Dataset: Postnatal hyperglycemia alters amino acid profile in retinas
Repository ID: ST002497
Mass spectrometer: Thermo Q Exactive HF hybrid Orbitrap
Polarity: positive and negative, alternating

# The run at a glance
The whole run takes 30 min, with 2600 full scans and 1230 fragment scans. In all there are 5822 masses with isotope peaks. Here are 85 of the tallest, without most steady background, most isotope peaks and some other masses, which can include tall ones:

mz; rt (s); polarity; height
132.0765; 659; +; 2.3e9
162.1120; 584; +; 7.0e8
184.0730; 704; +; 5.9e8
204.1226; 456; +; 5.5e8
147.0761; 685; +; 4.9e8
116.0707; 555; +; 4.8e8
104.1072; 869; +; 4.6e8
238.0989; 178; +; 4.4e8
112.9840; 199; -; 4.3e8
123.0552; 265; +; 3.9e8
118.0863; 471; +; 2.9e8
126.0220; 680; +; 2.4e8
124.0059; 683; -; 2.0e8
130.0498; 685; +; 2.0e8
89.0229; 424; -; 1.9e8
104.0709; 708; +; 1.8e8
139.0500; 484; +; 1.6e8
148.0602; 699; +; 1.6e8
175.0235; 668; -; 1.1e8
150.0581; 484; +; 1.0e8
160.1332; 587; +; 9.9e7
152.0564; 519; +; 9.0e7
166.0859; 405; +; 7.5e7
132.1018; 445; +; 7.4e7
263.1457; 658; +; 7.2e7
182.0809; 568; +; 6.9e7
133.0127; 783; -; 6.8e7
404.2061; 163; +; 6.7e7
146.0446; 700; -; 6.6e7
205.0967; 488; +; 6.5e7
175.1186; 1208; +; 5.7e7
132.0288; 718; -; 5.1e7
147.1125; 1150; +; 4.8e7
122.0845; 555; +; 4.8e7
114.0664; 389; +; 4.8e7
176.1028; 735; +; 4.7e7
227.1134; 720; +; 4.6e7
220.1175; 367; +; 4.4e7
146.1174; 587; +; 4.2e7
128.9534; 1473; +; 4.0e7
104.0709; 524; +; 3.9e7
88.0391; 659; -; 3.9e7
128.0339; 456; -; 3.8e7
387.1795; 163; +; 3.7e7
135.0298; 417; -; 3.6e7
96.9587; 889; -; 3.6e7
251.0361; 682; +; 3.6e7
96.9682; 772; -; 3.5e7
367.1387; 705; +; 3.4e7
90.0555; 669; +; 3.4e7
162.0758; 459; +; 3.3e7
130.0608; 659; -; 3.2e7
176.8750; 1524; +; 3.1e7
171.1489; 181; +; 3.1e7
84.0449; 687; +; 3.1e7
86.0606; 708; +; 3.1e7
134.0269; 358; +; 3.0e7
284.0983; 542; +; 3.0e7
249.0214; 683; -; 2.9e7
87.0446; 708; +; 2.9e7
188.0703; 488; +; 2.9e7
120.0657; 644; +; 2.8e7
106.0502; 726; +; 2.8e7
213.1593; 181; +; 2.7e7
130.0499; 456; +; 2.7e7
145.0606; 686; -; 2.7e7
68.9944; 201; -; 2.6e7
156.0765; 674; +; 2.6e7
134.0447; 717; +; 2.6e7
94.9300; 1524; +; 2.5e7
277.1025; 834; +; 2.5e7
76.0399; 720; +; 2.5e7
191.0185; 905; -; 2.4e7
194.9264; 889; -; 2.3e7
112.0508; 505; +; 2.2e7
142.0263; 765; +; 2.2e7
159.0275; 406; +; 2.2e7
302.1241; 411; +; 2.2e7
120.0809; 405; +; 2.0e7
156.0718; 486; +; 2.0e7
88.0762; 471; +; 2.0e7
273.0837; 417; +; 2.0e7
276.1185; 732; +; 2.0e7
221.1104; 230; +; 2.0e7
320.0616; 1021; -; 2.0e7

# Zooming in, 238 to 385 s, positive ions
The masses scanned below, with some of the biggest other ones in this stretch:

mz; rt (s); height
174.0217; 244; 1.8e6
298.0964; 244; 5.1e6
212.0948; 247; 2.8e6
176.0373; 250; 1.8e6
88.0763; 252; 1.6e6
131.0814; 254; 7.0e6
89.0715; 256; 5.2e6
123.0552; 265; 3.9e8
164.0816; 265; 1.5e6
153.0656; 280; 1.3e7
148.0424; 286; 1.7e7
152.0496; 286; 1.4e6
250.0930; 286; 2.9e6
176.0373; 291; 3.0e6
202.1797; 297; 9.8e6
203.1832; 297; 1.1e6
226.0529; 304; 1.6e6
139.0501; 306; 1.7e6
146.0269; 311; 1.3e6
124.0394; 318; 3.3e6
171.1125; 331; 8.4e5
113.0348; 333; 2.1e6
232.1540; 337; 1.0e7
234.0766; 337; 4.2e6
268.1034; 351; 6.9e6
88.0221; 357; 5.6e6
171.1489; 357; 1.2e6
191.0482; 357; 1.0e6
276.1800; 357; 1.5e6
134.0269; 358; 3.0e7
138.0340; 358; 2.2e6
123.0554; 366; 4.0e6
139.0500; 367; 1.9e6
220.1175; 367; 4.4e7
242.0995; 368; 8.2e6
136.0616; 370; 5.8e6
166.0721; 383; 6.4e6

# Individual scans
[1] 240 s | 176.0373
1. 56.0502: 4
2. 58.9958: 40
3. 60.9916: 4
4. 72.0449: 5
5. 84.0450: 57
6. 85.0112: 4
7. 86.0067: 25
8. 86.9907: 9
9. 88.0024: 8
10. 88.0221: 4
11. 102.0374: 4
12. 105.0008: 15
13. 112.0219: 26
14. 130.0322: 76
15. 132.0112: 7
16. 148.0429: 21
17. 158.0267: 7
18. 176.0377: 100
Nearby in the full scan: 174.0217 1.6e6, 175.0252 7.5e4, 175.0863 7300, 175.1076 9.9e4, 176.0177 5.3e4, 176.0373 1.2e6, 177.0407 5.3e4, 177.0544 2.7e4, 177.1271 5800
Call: The ion is C6H10NO3S+. Class: Carboxylic acids and derivatives.
Candidates, with the chance of each:
2-acetyl-1,3-thiazolidine-4-carboxylic acid, CC(=O)C1NC(C(=O)O)CS1 as [M+H]+ 19%
2-(1,2-dihydroxyethyl)-1,3-thiazolidine-4-carboxylic acid, O=C(O)C1CSC(C(O)CO)N1 as [M+H-H2O]+ 4%
O=CCC1NC(C(=O)O)CS1 as [M+H]+ (in silico) 3%
other 74%
Peak assignments:
m/z 56.0502 C3H6N+ (C3H4O3S lost)
m/z 58.9958 C2H3S+ (C4H7NO3 lost)
m/z 60.9916 CHO3+ (C5H9NS lost)
m/z 72.0449 C3H6NO+ (C3H4O2S lost)
m/z 84.0450 C4H6NO+ (C2H4O2S lost)
m/z 85.0112 C4H5S+ (C2H5NO3 lost)
m/z 86.0067 C3H4NS+ (C3H6O3 lost)
m/z 86.9907 C3H3OS+ (C3H7NO2 lost)
m/z 88.0024 C2H2NO3+ (C4H8S lost)
m/z 88.0221 C3H6NS+ (C3H4O3 lost)
m/z 102.0374 C4H8NS+ (C2H2O3 lost)
m/z 105.0008 C3H5O2S+ (C3H5NO lost)
m/z 112.0219 C5H6NS+ (CH2O2 + H2O lost)
m/z 130.0322 C5H8NOS+ (CH2O2 lost)
m/z 132.0112 C4H6NO2S+ (C2H4O lost)
m/z 148.0429 C5H10NO2S+ (CO lost)
m/z 158.0267 C6H8NO2S+ (H2O lost)
m/z 176.0377 C6H10NO3S+ precursor

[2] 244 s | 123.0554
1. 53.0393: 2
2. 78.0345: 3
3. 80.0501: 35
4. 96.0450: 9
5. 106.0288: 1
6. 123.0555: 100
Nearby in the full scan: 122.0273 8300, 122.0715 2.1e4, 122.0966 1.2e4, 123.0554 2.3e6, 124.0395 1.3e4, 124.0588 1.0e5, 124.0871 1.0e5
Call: [M+H]+, C6H6N2O, NC(=O)c1cccnc1, Nicotinamide [level 2].
Peak assignments:
m/z 53.0393 C4H5+ (C2H2N2O lost)
m/z 78.0345 C5H4N+ (CH3NO lost)
m/z 80.0501 C5H6N+ (HNCO lost)
m/z 96.0450 C5H6NO+ (HCN lost)
m/z 106.0288 C6H4NO+ (NH3 lost)
m/z 123.0555 C6H7N2O+ precursor

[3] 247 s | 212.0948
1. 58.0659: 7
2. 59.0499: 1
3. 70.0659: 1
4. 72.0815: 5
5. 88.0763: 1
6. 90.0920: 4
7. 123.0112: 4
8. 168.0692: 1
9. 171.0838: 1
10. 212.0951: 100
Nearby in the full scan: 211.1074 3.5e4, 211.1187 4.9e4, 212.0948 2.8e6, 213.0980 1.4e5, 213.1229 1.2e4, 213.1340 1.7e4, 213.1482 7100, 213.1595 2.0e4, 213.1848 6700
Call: The ion is C7H18NO4S+.
Peak assignments:
m/z 58.0659 C3H8N+ (C4H10O4S lost)
m/z 59.0499 C3H7O+ (C4H11NO3S lost)
m/z 70.0659 C4H8N+
m/z 72.0815 C4H10N+ (C3H8O4S lost)
m/z 88.0763 C4H10NO+ (C3H8O3S lost)
m/z 90.0920 C4H12NO+ (C3H6O3S lost)
m/z 123.0112 C3H7O3S+ (C4H11NO lost)
m/z 168.0692 C5H14NO3S+ (C2H4O lost)
m/z 212.0951 C7H18NO4S+ precursor

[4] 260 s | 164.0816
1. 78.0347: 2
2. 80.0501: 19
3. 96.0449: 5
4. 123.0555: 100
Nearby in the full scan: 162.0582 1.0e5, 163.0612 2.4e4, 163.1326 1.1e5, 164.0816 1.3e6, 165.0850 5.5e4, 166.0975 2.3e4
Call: The ion is C8H10N3O+. Class: Pyridines and derivatives.
Peak assignments:
m/z 80.0501 C5H6N+ (C3H4N2O lost)
m/z 96.0449 C5H6NO+ (C3H4N2 lost)
m/z 123.0555 C6H7N2O+ (C2H3N lost)

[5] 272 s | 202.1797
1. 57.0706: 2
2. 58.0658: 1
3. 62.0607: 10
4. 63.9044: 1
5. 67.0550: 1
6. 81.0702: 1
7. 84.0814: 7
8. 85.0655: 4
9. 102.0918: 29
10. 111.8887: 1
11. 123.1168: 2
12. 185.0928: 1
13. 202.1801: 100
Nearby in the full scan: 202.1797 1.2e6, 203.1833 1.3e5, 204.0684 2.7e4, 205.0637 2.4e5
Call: Neutral formula C11H23NO2 ([M+H]+); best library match 4-Hydroxy-1-(2-hydroxyethyl)-2,2,6,6-tetramethylpiperidine, SMILES C1(C)(C)CC(O)CC(C)(C)N1CCO.
Peak assignments:
m/z 57.0706 C4H9+ (C7H15NO2 lost)
m/z 58.0658 C3H8N+ (C8H16O2 lost)
m/z 62.0607 C2H8NO+ (C9H16O lost)
m/z 67.0550 C5H7+
m/z 81.0702 C6H9+
m/z 84.0814 C5H10N+ tetrahydropyridinium (piperidine type)
m/z 85.0655 C5H9O+ (C6H15NO lost)
m/z 102.0918 C5H12NO+ (C6H12O lost)
m/z 123.1168 C9H15+
m/z 202.1801 C11H24NO2+ precursor

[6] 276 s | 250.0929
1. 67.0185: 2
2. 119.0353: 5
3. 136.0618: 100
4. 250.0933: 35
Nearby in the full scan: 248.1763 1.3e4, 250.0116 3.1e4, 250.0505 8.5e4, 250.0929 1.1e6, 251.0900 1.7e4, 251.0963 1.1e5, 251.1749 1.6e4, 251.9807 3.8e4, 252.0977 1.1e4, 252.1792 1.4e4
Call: Ion C10H12N5O3+, likely [M+H]+ of C10H11N5O3; structure open.
Candidates for C10H11N5O3 [M+H]+, with the chance of each:
Nc1ncnc2c1ncn2C1OC(CO)C=C1O 10%
Nc1ncnc2c1ncn2C1C=C(O)C(CO)O1 (in silico) 6%
Nc1ncnc2c1ncn2C1OC(CO)C2OC21 3%
other 81%
Peak assignments:
m/z 119.0353 C5H3N4+ (C5H9NO3 lost)
m/z 136.0618 C5H6N5+ (C5H6O3 lost)
m/z 250.0933 C10H12N5O3+ precursor

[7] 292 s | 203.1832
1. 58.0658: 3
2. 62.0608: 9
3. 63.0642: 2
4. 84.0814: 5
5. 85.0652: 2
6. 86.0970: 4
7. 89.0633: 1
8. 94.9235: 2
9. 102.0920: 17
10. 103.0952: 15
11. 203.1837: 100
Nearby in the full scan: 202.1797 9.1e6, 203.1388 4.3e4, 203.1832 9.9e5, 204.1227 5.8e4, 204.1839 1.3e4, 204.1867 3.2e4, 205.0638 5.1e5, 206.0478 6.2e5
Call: The ion is C11H24NO2+. Class: Piperidines. What was isolated is the M+1 isotope of that ion.

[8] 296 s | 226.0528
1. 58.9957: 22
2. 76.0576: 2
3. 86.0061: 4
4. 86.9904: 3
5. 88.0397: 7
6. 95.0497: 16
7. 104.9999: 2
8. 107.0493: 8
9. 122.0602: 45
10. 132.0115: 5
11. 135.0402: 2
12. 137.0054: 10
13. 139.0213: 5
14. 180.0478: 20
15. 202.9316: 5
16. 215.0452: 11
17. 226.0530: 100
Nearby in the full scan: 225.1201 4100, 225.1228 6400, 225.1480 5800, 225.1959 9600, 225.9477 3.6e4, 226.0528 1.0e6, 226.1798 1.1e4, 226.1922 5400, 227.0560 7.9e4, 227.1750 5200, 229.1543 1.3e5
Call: Ion C10H12NO3S+, likely [M+H]+ of C10H11NO3S; structure open. Class: Carboxylic acids and derivatives.
Candidates for C10H11NO3S [M+H]+, with the chance of each:
2-(2-hydroxyphenyl)-1,3-thiazolidine-4-carboxylic acid, O=C(O)C1CSC(c2ccccc2O)N1 23%
2-(4-hydroxyphenyl)-1,3-thiazolidine-4-carboxylic acid, O=C(O)C1CSC(c2ccc(O)cc2)N1 20%
2-(3-hydroxyphenyl)-1,3-thiazolidine-4-carboxylic acid, O=C(O)C1CSC(c2cccc(O)c2)N1 5%
other 52%
Peak assignments:
m/z 58.9957 C2H3S+ (C8H9NO3 lost)
m/z 86.0061 C3H4NS+ (C7H8O3 lost)
m/z 86.9904 C3H3OS+ (C7H9NO2 lost)
m/z 88.0397 C3H6NO2+ (C7H6OS lost)
m/z 95.0497 C6H7O+ (C4H5NO2S lost)
m/z 104.9999 C3H5O2S+ (C7H7NO lost)
m/z 107.0493 C7H7O+ (C3H5NO2S lost)
m/z 122.0602 C7H8NO+ (C3H4O2S lost)
m/z 132.0115 C4H6NO2S+ (C6H6O lost)
m/z 137.0054 C7H5OS+ (C3H7NO2 lost)
m/z 139.0213 C7H7OS+ (C3H5NO2 lost)
m/z 180.0478 C9H10NOS+ (CH2O2 lost)
m/z 226.0530 C10H12NO3S+ precursor

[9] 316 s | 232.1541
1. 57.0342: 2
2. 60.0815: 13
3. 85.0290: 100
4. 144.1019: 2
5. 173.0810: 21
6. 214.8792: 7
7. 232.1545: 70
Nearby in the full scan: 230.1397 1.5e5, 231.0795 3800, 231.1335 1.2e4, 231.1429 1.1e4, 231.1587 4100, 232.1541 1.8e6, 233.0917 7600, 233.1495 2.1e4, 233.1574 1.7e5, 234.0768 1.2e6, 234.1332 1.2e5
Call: [M]+ of CAR 4:0, C11H22NO4; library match, given at the level the spectrum supports.
Peak assignments:
m/z 60.0815 C3H10N+ (C8H12O4 lost)
m/z 85.0290 C4H5O2+ (C7H17NO2 lost)
m/z 144.1019 C7H14NO2+ (C4H8O2 lost)
m/z 173.0810 C8H13O4+ (C3H9N lost)
m/z 232.1545 C11H22NO4+ precursor

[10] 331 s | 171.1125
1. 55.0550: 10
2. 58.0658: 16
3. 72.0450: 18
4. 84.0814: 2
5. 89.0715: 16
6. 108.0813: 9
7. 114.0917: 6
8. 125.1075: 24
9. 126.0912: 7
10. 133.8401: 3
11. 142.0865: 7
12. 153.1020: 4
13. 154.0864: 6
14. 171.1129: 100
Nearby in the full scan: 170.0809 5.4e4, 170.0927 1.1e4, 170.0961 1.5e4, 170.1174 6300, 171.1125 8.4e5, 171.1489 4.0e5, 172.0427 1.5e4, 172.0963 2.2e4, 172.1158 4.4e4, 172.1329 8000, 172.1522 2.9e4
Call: The ion is C8H15N2O2+.
Peak assignments:
m/z 55.0550 C4H7+ (C4H8N2O2 lost)
m/z 58.0658 C3H8N+ (C5H7NO2 lost)
m/z 72.0450 C3H6NO+ (C5H9NO lost)
m/z 84.0814 C5H10N+ (C3H5NO2 lost)
m/z 89.0715 C3H9N2O+ (C5H6O lost)
m/z 108.0813 C7H10N+ (CH5NO2 lost)
m/z 114.0917 C6H12NO+ (C2H3NO lost)
m/z 125.1075 C7H13N2+ (CH2O2 lost)
m/z 126.0912 C7H12NO+ (CH3NO lost)
m/z 142.0865 C7H12NO2+ (CH3N lost)
m/z 153.1020 C8H13N2O+ (H2O lost)
m/z 154.0864 C8H12NO2+ (NH3 lost)
m/z 171.1129 C8H15N2O2+ precursor

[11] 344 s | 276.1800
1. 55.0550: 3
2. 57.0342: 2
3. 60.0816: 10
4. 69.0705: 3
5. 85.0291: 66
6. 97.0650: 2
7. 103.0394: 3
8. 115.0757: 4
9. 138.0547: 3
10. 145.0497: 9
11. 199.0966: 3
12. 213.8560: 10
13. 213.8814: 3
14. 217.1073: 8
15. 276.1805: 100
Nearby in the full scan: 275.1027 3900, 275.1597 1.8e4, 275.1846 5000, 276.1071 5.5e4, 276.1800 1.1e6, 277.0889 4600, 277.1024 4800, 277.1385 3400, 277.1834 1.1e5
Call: [M+H]+ of CAR 6:0;O, C13H25NO5 (rule-based lipid annotation). Only the carbons, unsaturation and extra oxygens of the chain are known.
Peak assignments:
m/z 55.0550 C4H7+
m/z 60.0816 C3H10N+
m/z 69.0705 C5H9+
m/z 85.0291 C4H5O2+ (C9H21NO3 lost)
m/z 103.0394 C4H7O3+ (C9H19NO2 lost)
m/z 115.0757 C6H11O2+ (C7H15NO3 lost)
m/z 138.0547 C7H8NO2+
m/z 145.0497 C6H9O4+ (C7H17NO lost)
m/z 199.0966 C10H15O4+
m/z 217.1073 C10H17O5+ (C3H9N lost)
m/z 276.1805 C13H26NO5+ precursor

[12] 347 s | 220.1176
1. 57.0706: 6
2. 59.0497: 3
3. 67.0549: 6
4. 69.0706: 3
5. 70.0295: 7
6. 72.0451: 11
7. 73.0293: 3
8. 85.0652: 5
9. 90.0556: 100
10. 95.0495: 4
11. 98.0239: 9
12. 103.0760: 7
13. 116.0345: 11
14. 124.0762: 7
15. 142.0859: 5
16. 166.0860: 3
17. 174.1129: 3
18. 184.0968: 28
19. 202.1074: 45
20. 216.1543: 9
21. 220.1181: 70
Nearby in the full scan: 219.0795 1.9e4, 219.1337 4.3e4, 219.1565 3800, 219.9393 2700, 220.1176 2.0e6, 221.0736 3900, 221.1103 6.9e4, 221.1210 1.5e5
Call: Neutral formula C9H17NO5 ([M+H]+); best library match pantothenic acid, SMILES CC(C)(CO)C(O)C(=O)NCCC(=O)O.
Peak assignments:
m/z 57.0706 C4H9+ (C5H9NO5 lost)
m/z 59.0497 C3H7O+ (C6H11NO4 lost)
m/z 67.0549 C5H7+ (C4H11NO5 lost)
m/z 69.0706 C5H9+ (C4H9NO5 lost)
m/z 70.0295 C3H4NO+ (C6H14O4 lost)
m/z 72.0451 C3H6NO+ (C6H12O4 lost)
m/z 73.0293 C3H5O2+ (C6H13NO3 lost)
m/z 85.0652 C5H9O+ (C4H9NO4 lost)
m/z 90.0556 C3H8NO2+ (C6H10O3 lost)
m/z 95.0495 C6H7O+
m/z 98.0239 C4H4NO2+
m/z 103.0760 C5H11O2+ from *C(O)C(C)(C)CO
m/z 116.0345 C4H6NO3+ from *C(=O)NCCC(=O)O
m/z 124.0762 C7H10NO+
m/z 142.0859 C7H12NO2+ (C2H6O3 lost)
m/z 166.0860 C9H12NO2+ (3 H2O lost)
m/z 174.1129 C8H16NO3+ (CH2O2 lost)
m/z 184.0968 C9H14NO3+ (2 H2O lost)
m/z 202.1074 C9H16NO4+ (H2O lost)
m/z 220.1181 C9H18NO5+ precursor

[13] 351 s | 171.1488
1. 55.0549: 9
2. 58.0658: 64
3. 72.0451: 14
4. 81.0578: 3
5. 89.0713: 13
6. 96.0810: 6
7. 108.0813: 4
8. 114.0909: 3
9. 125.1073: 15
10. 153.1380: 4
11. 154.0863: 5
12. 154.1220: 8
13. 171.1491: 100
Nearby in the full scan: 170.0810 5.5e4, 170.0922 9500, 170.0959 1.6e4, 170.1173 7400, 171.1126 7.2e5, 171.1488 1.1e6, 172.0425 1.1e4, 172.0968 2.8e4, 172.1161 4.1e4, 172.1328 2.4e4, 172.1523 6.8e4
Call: Ion C9H19N2O+, likely [M+H]+ of C9H18N2O; structure open.
Candidates for C9H18N2O [M+H]+, with the chance of each:
6-amino-N-cyclopropylhexanamide, NCCCCCC(=O)NC1CC1 12%
other 88%
Peak assignments:
m/z 55.0549 C4H7+ (C5H12N2O lost)
m/z 58.0658 C3H8N+ (C6H11NO lost)
m/z 72.0451 C3H6NO+ (C6H13N lost)
m/z 89.0713 C3H9N2O+ (C6H10 lost)
m/z 96.0810 C6H10N+ (C3H9NO lost)
m/z 108.0813 C7H10N+
m/z 114.0909 C6H12NO+ (C3H7N lost)
m/z 125.1073 C7H13N2+ (C2H6O lost)
m/z 153.1380 C9H17N2+ (H2O lost)
m/z 154.1220 C9H16NO+ (NH3 lost)
m/z 171.1491 C9H19N2O+ precursor

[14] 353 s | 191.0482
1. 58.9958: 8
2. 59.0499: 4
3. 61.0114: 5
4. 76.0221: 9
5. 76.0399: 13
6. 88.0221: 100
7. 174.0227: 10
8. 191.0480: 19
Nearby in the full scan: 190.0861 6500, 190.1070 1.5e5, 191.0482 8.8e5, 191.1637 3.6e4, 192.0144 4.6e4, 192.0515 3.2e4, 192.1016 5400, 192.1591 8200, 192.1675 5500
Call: Ion C6H11N2O3S+, likely [M+H]+ of C6H10N2O3S; structure open. Class: Carboxylic acids and derivatives.
Candidates for C6H10N2O3S [M+H]+, with the chance of each:
2-[[(4R)-1,3-thiazolidine-4-carbonyl]amino]acetic acid, O=C(O)CNC(=O)C1CSCN1 (in silico) 19%
other 81%
Peak assignments:
m/z 58.9958 C2H3S+ (C4H8N2O3 lost)
m/z 61.0114 C2H5S+ (C4H6N2O3 lost)
m/z 76.0221 C2H6NS+ (C4H5NO3 lost)
m/z 76.0399 C2H6NO2+ (C4H5NOS lost)
m/z 88.0221 C3H6NS+ (C3H5NO3 lost)
m/z 174.0227 C6H8NO3S+ (NH3 lost)
m/z 191.0480 C6H11N2O3S+ precursor

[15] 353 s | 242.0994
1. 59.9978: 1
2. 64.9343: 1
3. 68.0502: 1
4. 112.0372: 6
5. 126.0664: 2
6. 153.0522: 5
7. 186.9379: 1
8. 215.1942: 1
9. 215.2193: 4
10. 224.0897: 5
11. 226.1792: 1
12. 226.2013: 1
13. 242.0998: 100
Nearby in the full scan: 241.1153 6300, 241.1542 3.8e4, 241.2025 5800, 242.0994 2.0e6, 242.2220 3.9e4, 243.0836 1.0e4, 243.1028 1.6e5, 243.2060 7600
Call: Elutes with scan 12, and together they fit one molecule, C9H17NO5, as [M+H]+ there and [M+Na]+ here. [M+Na]+ of C9H17NO5, probably pantothenic acid, CC(C)(CO)C(O)C(=O)NCCC(=O)O.
Candidates for C9H17NO5 [M+Na]+, with the chance of each:
pantothenic acid, CC(C)(CO)C(O)C(=O)NCCC(=O)O 81%
other 19%
Peak assignments:
m/z 68.0502 C4H6N+ (C5H11NaO5 lost)
m/z 112.0372 C3H7NNaO2+ (C6H10O3 lost)
m/z 153.0522 C6H10NaO3+ (C3H7NO2 lost)
m/z 224.0897 C9H15NNaO4+ (H2O lost)
m/z 242.0998 C9H17NNaO5+ precursor

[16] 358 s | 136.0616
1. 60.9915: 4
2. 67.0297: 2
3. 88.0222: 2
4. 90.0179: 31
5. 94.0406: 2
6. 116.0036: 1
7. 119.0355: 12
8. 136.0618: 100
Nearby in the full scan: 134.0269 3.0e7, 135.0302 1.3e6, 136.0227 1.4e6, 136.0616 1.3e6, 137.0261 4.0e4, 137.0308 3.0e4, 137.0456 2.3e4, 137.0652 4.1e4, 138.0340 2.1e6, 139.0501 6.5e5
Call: The ion is C5H6N5+. The spectrum may be mixed.

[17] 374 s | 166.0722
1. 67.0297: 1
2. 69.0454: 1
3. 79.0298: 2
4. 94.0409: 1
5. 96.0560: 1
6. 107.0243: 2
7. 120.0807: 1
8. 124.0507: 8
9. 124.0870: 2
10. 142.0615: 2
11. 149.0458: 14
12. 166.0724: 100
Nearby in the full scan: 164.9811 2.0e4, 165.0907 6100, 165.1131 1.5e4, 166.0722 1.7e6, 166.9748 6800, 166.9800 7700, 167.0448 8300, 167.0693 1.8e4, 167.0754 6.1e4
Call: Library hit: 7-MeG; C6H7N5O; [M+H]+; Cn1cnc2[nH]c(=N)nc(O)c21. Class: Organoheterocyclic compounds / Imidazopyrimidines.
Peak assignments:
m/z 67.0297 C3H3N2+ (C3H5N3O lost)
m/z 69.0454 C3H5N2+ (C3H3N3O lost)
m/z 79.0298 C4H3N2+ (C2H5N3O lost)
m/z 94.0409 C4H4N3+ (C2H4N2O lost)
m/z 96.0560 C4H6N3+ (C2H2N2O lost)
m/z 107.0243 C5H3N2O+ (CH5N3 lost)
m/z 124.0507 C5H6N3O+ (CH2N2 lost)
m/z 149.0458 C6H5N4O+ (NH3 lost)
m/z 166.0724 C6H8N5O+ precursor

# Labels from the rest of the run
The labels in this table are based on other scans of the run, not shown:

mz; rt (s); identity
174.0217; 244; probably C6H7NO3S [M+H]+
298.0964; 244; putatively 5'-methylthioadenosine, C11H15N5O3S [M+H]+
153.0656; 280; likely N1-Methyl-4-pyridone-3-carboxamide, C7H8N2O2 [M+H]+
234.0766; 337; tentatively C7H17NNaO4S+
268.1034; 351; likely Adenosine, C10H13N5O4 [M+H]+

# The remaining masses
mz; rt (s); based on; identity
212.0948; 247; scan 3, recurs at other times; C7H18NO4S+ (perhaps background, or a peak's tail)
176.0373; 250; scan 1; C6H10NO3S+
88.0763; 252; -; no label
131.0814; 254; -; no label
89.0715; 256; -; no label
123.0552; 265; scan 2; putatively Nicotinamide, C6H6N2O [M+H]+
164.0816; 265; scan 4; C8H10N3O+
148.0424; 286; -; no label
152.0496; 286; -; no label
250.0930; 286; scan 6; probably C10H11N5O3 [M+H]+
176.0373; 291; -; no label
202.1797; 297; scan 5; putatively 4-Hydroxy-1-(2-hydroxyethyl)-2,2,6,6-tetramethylpiperidine, C11H23NO2 [M+H]+, usually a lab contaminant
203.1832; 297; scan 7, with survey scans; probably an isotope peak of 202.1797
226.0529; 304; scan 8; probably C10H11NO3S [M+H]+
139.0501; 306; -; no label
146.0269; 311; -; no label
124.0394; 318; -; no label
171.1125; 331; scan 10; C8H15N2O2+
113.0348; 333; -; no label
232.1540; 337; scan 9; putatively CAR 4:0, C11H22NO4 [M]+
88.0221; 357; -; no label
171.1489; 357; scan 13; probably C9H18N2O [M+H]+
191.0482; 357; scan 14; probably C6H10N2O3S [M+H]+
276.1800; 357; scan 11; CAR 6:0;O, C13H25NO5 [M+H]+
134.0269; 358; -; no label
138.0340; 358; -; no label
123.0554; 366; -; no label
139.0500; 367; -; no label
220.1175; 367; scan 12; putatively pantothenic acid, C9H17NO5 [M+H]+
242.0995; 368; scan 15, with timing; probably [M+Na]+ of the molecule that gives 220.1175 (putatively pantothenic acid)
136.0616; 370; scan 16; probably C5H6N5+ (the spectrum may be mixed)
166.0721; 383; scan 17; putatively 7-MeG, C6H7N5O [M+H]+

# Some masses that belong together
- At 367 s, 2 masses probably come from one molecule, putatively pantothenic acid (C9H17NO5): 220.1175 [M+H]+ and 242.0995 [M+Na]+.